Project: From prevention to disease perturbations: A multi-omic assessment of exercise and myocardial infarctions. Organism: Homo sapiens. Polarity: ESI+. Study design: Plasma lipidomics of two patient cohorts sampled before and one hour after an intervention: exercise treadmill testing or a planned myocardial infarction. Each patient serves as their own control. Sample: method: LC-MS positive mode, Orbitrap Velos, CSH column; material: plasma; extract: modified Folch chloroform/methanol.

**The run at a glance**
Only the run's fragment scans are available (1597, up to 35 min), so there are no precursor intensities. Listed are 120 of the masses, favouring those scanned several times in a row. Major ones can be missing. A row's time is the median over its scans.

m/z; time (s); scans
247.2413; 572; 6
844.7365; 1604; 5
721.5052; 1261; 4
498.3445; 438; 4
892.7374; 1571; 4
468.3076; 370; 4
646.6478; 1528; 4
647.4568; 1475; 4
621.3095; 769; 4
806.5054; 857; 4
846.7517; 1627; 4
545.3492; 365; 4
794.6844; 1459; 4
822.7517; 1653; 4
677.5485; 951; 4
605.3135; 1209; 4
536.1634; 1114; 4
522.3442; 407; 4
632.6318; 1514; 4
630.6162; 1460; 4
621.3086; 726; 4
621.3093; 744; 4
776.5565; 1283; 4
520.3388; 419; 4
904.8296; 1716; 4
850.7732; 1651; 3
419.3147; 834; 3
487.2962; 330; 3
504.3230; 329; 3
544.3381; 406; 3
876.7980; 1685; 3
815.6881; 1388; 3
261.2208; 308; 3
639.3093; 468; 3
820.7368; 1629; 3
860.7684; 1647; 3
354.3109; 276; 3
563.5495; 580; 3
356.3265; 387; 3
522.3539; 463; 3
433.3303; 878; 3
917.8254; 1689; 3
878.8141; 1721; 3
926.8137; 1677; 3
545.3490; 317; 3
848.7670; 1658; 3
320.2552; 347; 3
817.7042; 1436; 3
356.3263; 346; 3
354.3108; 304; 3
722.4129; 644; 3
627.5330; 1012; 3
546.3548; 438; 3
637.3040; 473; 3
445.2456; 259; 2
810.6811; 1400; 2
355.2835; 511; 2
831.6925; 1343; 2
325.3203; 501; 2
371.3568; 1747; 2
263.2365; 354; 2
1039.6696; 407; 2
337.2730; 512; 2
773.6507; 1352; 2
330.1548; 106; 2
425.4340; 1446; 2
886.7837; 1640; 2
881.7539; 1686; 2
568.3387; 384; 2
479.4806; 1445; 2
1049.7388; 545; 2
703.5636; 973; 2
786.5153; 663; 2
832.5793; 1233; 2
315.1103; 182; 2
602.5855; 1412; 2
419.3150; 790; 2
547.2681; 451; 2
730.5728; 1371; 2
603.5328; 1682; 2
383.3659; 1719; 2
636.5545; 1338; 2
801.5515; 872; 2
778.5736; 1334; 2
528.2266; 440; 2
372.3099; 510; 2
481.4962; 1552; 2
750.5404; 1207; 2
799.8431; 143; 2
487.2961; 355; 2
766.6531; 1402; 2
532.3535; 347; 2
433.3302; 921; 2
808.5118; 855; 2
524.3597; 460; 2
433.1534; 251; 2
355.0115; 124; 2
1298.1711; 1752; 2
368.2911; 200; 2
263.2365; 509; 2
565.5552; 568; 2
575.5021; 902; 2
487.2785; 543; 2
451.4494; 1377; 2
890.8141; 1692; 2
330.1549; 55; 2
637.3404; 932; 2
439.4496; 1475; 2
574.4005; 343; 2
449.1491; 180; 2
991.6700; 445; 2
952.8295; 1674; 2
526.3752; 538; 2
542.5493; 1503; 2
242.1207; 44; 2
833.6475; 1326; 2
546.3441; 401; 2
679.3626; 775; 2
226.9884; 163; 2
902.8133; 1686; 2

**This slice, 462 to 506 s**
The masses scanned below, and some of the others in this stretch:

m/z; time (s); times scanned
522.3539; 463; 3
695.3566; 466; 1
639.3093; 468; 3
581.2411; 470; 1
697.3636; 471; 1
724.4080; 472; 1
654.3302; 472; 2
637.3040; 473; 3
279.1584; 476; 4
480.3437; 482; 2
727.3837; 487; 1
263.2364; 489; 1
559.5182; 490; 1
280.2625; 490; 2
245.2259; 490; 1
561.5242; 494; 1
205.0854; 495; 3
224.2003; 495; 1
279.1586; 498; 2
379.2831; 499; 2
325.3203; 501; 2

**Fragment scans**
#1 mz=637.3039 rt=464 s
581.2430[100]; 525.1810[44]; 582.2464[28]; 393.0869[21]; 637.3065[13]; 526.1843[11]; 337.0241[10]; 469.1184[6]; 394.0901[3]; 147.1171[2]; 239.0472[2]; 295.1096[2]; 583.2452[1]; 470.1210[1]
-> Tentative composition C33H51O8P2+.
Ranked candidates for C33H50O8P2 [M+H]+:
  CC(C)(C)c1ccc(OP2(=O)OCC3(CO2)COP(=O)(Oc2ccc(C(C)(C)C)cc2C(C)(C)C)OC3)c(C(C)(C)C)c1 (0.47)
  not listed (0.53)
Fragment ions:
  337.0241 C11H15O8P2+
  393.0869 C15H23O8P2+
  469.1184 C21H27O8P2+
  525.1810 C25H35O8P2+
  581.2430 C29H43O8P2+
  637.3065 precursor

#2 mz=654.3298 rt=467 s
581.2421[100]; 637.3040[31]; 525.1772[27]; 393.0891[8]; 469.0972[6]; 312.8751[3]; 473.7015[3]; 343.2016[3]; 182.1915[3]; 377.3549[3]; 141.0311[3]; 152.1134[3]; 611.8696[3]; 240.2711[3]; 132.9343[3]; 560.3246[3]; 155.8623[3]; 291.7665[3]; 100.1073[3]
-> Tentative composition C33H54NO8P2+.
Ranked candidates for C33H50O8P2 [M+NH4]+:
  CC(C)(C)c1ccc(OP2(=O)OCC3(CO2)COP(=O)(Oc2ccc(C(C)(C)C)cc2C(C)(C)C)OC3)c(C(C)(C)C)c1 (0.33)
  not listed (0.67)
Fragment ions:
  581.2421 C29H43O8P2+
  637.3040 C33H51O8P2+

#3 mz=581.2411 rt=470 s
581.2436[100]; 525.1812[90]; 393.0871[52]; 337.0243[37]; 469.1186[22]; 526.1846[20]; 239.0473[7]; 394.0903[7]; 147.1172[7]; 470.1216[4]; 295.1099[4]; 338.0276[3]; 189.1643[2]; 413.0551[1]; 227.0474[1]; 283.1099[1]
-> Losses from the precursor: C4H8 to 525.1812. Low-mass fragments fit 147.1172 C11H15+.

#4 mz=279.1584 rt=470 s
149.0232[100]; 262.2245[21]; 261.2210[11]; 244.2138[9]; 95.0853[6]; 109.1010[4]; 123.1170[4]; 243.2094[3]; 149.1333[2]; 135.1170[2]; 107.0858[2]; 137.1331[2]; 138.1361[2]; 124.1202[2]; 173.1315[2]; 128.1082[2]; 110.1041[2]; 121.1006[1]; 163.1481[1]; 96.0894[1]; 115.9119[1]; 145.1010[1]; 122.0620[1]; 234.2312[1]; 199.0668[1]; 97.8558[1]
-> Ion C16H23O4+, likely [M+H]+ of C16H22O4; structure open. Class: Benzene and substituted derivatives.
Fragment ions:
  95.0853 C7H11+
  149.0232 C8H5O3+

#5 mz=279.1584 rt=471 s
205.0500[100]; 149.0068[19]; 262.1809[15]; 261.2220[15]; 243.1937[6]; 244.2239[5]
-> Tentative composition C16H23O4+. This scan alone may not settle the call. Much of the strong signal is not assigned to this ion.

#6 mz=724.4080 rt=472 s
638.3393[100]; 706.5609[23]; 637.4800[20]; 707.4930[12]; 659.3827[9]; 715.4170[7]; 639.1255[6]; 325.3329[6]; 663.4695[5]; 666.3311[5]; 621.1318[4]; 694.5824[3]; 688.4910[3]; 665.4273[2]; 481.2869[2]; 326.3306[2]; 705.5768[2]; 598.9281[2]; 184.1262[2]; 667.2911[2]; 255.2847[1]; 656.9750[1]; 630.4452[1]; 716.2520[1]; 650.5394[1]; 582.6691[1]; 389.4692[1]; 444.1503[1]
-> Candidate ion formulas, none certain: C34H62NO15+, score 0.09.

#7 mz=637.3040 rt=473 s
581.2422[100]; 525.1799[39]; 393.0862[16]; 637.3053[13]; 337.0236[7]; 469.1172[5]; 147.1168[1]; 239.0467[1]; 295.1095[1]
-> Losses from the precursor: C4H8 to 581.2422. Candidate ion formulas, none certain: C29H49O15+, score 0.77. The first would be C29H48O15 as [M+H]+. If C29H49O15+: assigned product ions: 581.2422 C25H41O15+, 525.1799 C21H33O15+, 469.1172 C17H25O15+, 393.0862 C11H21O15+.

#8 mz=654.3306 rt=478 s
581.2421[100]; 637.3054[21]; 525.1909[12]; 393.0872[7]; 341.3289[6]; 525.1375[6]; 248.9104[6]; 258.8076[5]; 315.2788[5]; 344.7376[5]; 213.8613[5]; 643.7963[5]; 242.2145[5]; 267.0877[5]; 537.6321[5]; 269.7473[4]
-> Tentative composition C33H54NO8P2+. This spectrum alone may not be enough to confirm it.
Ranked candidates for C33H50O8P2 [M+NH4]+:
  CC(C)(C)c1ccc(OP2(=O)OCC3(CO2)COP(=O)(Oc2ccc(C(C)(C)C)cc2C(C)(C)C)OC3)c(C(C)(C)C)c1 (0.30)
  not listed (0.70)
Fragment ions:
  393.0872 C15H23O8P2+
  581.2421 C29H43O8P2+
  637.3054 C33H51O8P2+

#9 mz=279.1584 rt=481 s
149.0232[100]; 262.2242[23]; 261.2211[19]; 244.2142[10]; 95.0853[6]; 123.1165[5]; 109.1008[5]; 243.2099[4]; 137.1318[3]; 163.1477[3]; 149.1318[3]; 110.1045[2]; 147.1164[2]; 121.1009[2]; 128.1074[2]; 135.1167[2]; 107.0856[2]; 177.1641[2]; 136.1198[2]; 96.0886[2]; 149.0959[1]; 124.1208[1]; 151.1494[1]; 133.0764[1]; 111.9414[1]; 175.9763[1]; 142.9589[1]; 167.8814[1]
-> Ion C16H23O4+, likely [M+H]+ of C16H22O4; structure open. Class: Benzene and substituted derivatives.
Fragment ions:
  95.0853 C7H11+
  109.1008 C8H13+
  123.1165 C9H15+
  149.0232 C8H5O3+

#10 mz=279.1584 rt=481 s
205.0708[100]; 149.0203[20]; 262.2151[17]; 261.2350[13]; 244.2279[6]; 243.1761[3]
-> The ion is C16H23O4+. This scan alone may not settle the call. Much of the strong signal is not assigned to this ion.

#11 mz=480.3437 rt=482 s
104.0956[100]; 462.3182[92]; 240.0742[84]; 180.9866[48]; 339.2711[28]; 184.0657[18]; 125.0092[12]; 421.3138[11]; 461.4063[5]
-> The ion is C24H51NO6P+. This scan alone may not settle the call.

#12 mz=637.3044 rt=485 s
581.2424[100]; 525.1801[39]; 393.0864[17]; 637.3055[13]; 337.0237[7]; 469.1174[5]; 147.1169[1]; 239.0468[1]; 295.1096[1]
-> Losses from the precursor: C4H8 to 581.2424. Candidate ion formulas, none certain: C29H49O15+, score 0.87. The first would be C29H48O15 as [M+H]+. If C29H49O15+: assigned ions: 581.2424 C25H41O15+, 525.1801 C21H33O15+, 469.1174 C17H25O15+, 393.0864 C11H21O15+.

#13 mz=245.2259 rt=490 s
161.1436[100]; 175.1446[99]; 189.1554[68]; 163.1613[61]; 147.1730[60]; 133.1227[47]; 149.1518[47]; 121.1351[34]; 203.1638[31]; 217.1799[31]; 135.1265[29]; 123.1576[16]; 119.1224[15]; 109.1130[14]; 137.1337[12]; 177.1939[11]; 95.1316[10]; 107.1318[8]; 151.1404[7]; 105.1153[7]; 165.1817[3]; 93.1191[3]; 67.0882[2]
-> The ion is C18H29+. Possibly formed in the source. Much of the strong signal is not assigned to this ion.

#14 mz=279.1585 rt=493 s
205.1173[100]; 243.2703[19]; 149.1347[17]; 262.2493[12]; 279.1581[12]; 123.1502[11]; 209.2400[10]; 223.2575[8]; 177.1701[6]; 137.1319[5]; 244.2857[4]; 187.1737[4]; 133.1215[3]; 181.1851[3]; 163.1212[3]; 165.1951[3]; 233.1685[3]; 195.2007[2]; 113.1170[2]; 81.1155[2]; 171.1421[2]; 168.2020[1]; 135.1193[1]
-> Tentative composition C16H23O4+. This scan alone may not settle the call. Much of the strong signal is not assigned to this ion.

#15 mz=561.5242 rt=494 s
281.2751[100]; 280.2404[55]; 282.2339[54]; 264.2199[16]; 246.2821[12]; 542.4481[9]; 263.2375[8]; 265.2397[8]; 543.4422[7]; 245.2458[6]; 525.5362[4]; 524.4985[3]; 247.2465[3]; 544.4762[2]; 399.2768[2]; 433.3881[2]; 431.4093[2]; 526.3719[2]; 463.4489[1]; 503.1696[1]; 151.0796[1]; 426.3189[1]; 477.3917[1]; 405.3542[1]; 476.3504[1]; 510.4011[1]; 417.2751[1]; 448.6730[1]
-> Tentative composition C36H67N2O2+. What was isolated is the M+2 isotope of that ion.

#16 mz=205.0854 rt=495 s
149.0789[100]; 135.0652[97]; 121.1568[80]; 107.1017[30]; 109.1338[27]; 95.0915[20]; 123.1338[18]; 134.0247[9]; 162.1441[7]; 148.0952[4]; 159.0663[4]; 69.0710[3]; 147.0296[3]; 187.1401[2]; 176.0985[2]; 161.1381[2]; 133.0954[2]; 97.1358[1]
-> The ion is C12H13O3+. This scan alone may not settle the call. Much of the strong signal is not assigned to this ion.

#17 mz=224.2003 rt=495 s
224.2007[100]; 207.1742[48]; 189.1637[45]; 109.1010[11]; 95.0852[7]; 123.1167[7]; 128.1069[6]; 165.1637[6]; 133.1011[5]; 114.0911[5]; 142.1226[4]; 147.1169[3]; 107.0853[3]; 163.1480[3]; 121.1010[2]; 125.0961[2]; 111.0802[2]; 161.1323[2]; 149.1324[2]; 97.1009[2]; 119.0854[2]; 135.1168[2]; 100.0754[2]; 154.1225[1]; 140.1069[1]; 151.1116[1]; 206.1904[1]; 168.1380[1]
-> Tentatively the lipid FA 14:2 amide (C14H25NO, [M+H]+).
Fragment ions:
  95.0852 C7H11+
  97.1009 C7H13+
  107.0853 C8H11+
  109.1010 C8H13+
  111.0802 C7H11O+
  114.0911 C6H12NO+
  119.0854 C9H11+
  121.1010 C9H13+
  123.1167 C9H15+
  125.0961 C8H13O+
  128.1069 C7H14NO+
  142.1226 C8H16NO+
  147.1169 C11H15+
  149.1324 C11H17+
  161.1323 C12H17+
  163.1480 C12H19+
  165.1637 C12H21+
  189.1637 C14H21+
  207.1742 C14H23O+
  224.2007 precursor

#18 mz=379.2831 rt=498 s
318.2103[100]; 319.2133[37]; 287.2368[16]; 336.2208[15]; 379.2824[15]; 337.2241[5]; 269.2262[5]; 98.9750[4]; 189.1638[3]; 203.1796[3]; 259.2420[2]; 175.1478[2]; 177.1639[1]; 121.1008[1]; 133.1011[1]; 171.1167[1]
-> The ion is C23H39O4+. Much of the strong signal is not assigned to this ion.

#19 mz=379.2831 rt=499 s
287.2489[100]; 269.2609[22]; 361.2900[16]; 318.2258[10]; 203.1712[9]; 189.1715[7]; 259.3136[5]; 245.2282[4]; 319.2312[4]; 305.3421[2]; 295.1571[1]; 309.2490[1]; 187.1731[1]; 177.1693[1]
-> The ion is C23H39O4+. This scan alone may not settle the call. Much of the strong signal is not assigned to this ion.

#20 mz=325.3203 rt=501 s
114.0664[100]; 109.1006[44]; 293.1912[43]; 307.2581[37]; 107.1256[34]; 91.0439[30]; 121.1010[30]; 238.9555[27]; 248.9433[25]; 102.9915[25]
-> Low-mass fragments fit 121.1010 C9H13+, 114.0664 C4H8N3O+, 109.1006 C8H13+.

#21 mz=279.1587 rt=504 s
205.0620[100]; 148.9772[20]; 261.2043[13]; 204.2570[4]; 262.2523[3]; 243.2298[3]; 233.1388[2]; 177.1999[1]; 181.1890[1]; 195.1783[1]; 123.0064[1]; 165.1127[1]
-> The ion is C16H23O4+. This scan alone may not settle the call. Much of the strong signal is not assigned to this ion.

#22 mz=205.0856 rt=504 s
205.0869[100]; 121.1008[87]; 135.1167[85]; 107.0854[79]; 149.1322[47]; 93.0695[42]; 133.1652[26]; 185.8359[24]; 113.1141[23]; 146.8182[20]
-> The ion is C12H13O3+.

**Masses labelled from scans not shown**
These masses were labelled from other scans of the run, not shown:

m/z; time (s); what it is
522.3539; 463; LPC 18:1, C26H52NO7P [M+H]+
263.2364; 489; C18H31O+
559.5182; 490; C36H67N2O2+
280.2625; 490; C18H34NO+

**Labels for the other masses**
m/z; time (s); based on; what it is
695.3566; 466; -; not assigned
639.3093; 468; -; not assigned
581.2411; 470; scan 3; not assigned
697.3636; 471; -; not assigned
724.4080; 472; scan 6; not assigned
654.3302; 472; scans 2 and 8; tentatively C33H54NO8P2+
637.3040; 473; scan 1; tentatively C33H51O8P2+
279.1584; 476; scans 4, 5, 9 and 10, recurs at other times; probably C16H22O4 [M+H]+ (perhaps background, or a peak's tail)
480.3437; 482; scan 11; probably C24H51NO6P+
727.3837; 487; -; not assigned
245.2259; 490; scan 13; probably C18H29+ (the spectrum may be mixed)
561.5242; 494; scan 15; perhaps an isotope peak of C36H67N2O2+
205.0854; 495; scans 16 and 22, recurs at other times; probably C12H13O3+ (the spectrum may be mixed) (perhaps background, or a peak's tail)
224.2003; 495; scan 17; tentatively FA 14:2 amide, C14H25NO [M+H]+
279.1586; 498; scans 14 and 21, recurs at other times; tentatively C16H23O4+ (the spectrum may be mixed) (perhaps background, or a peak's tail)
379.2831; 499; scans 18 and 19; probably C23H39O4+ (the spectrum may be mixed)
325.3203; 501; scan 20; not assigned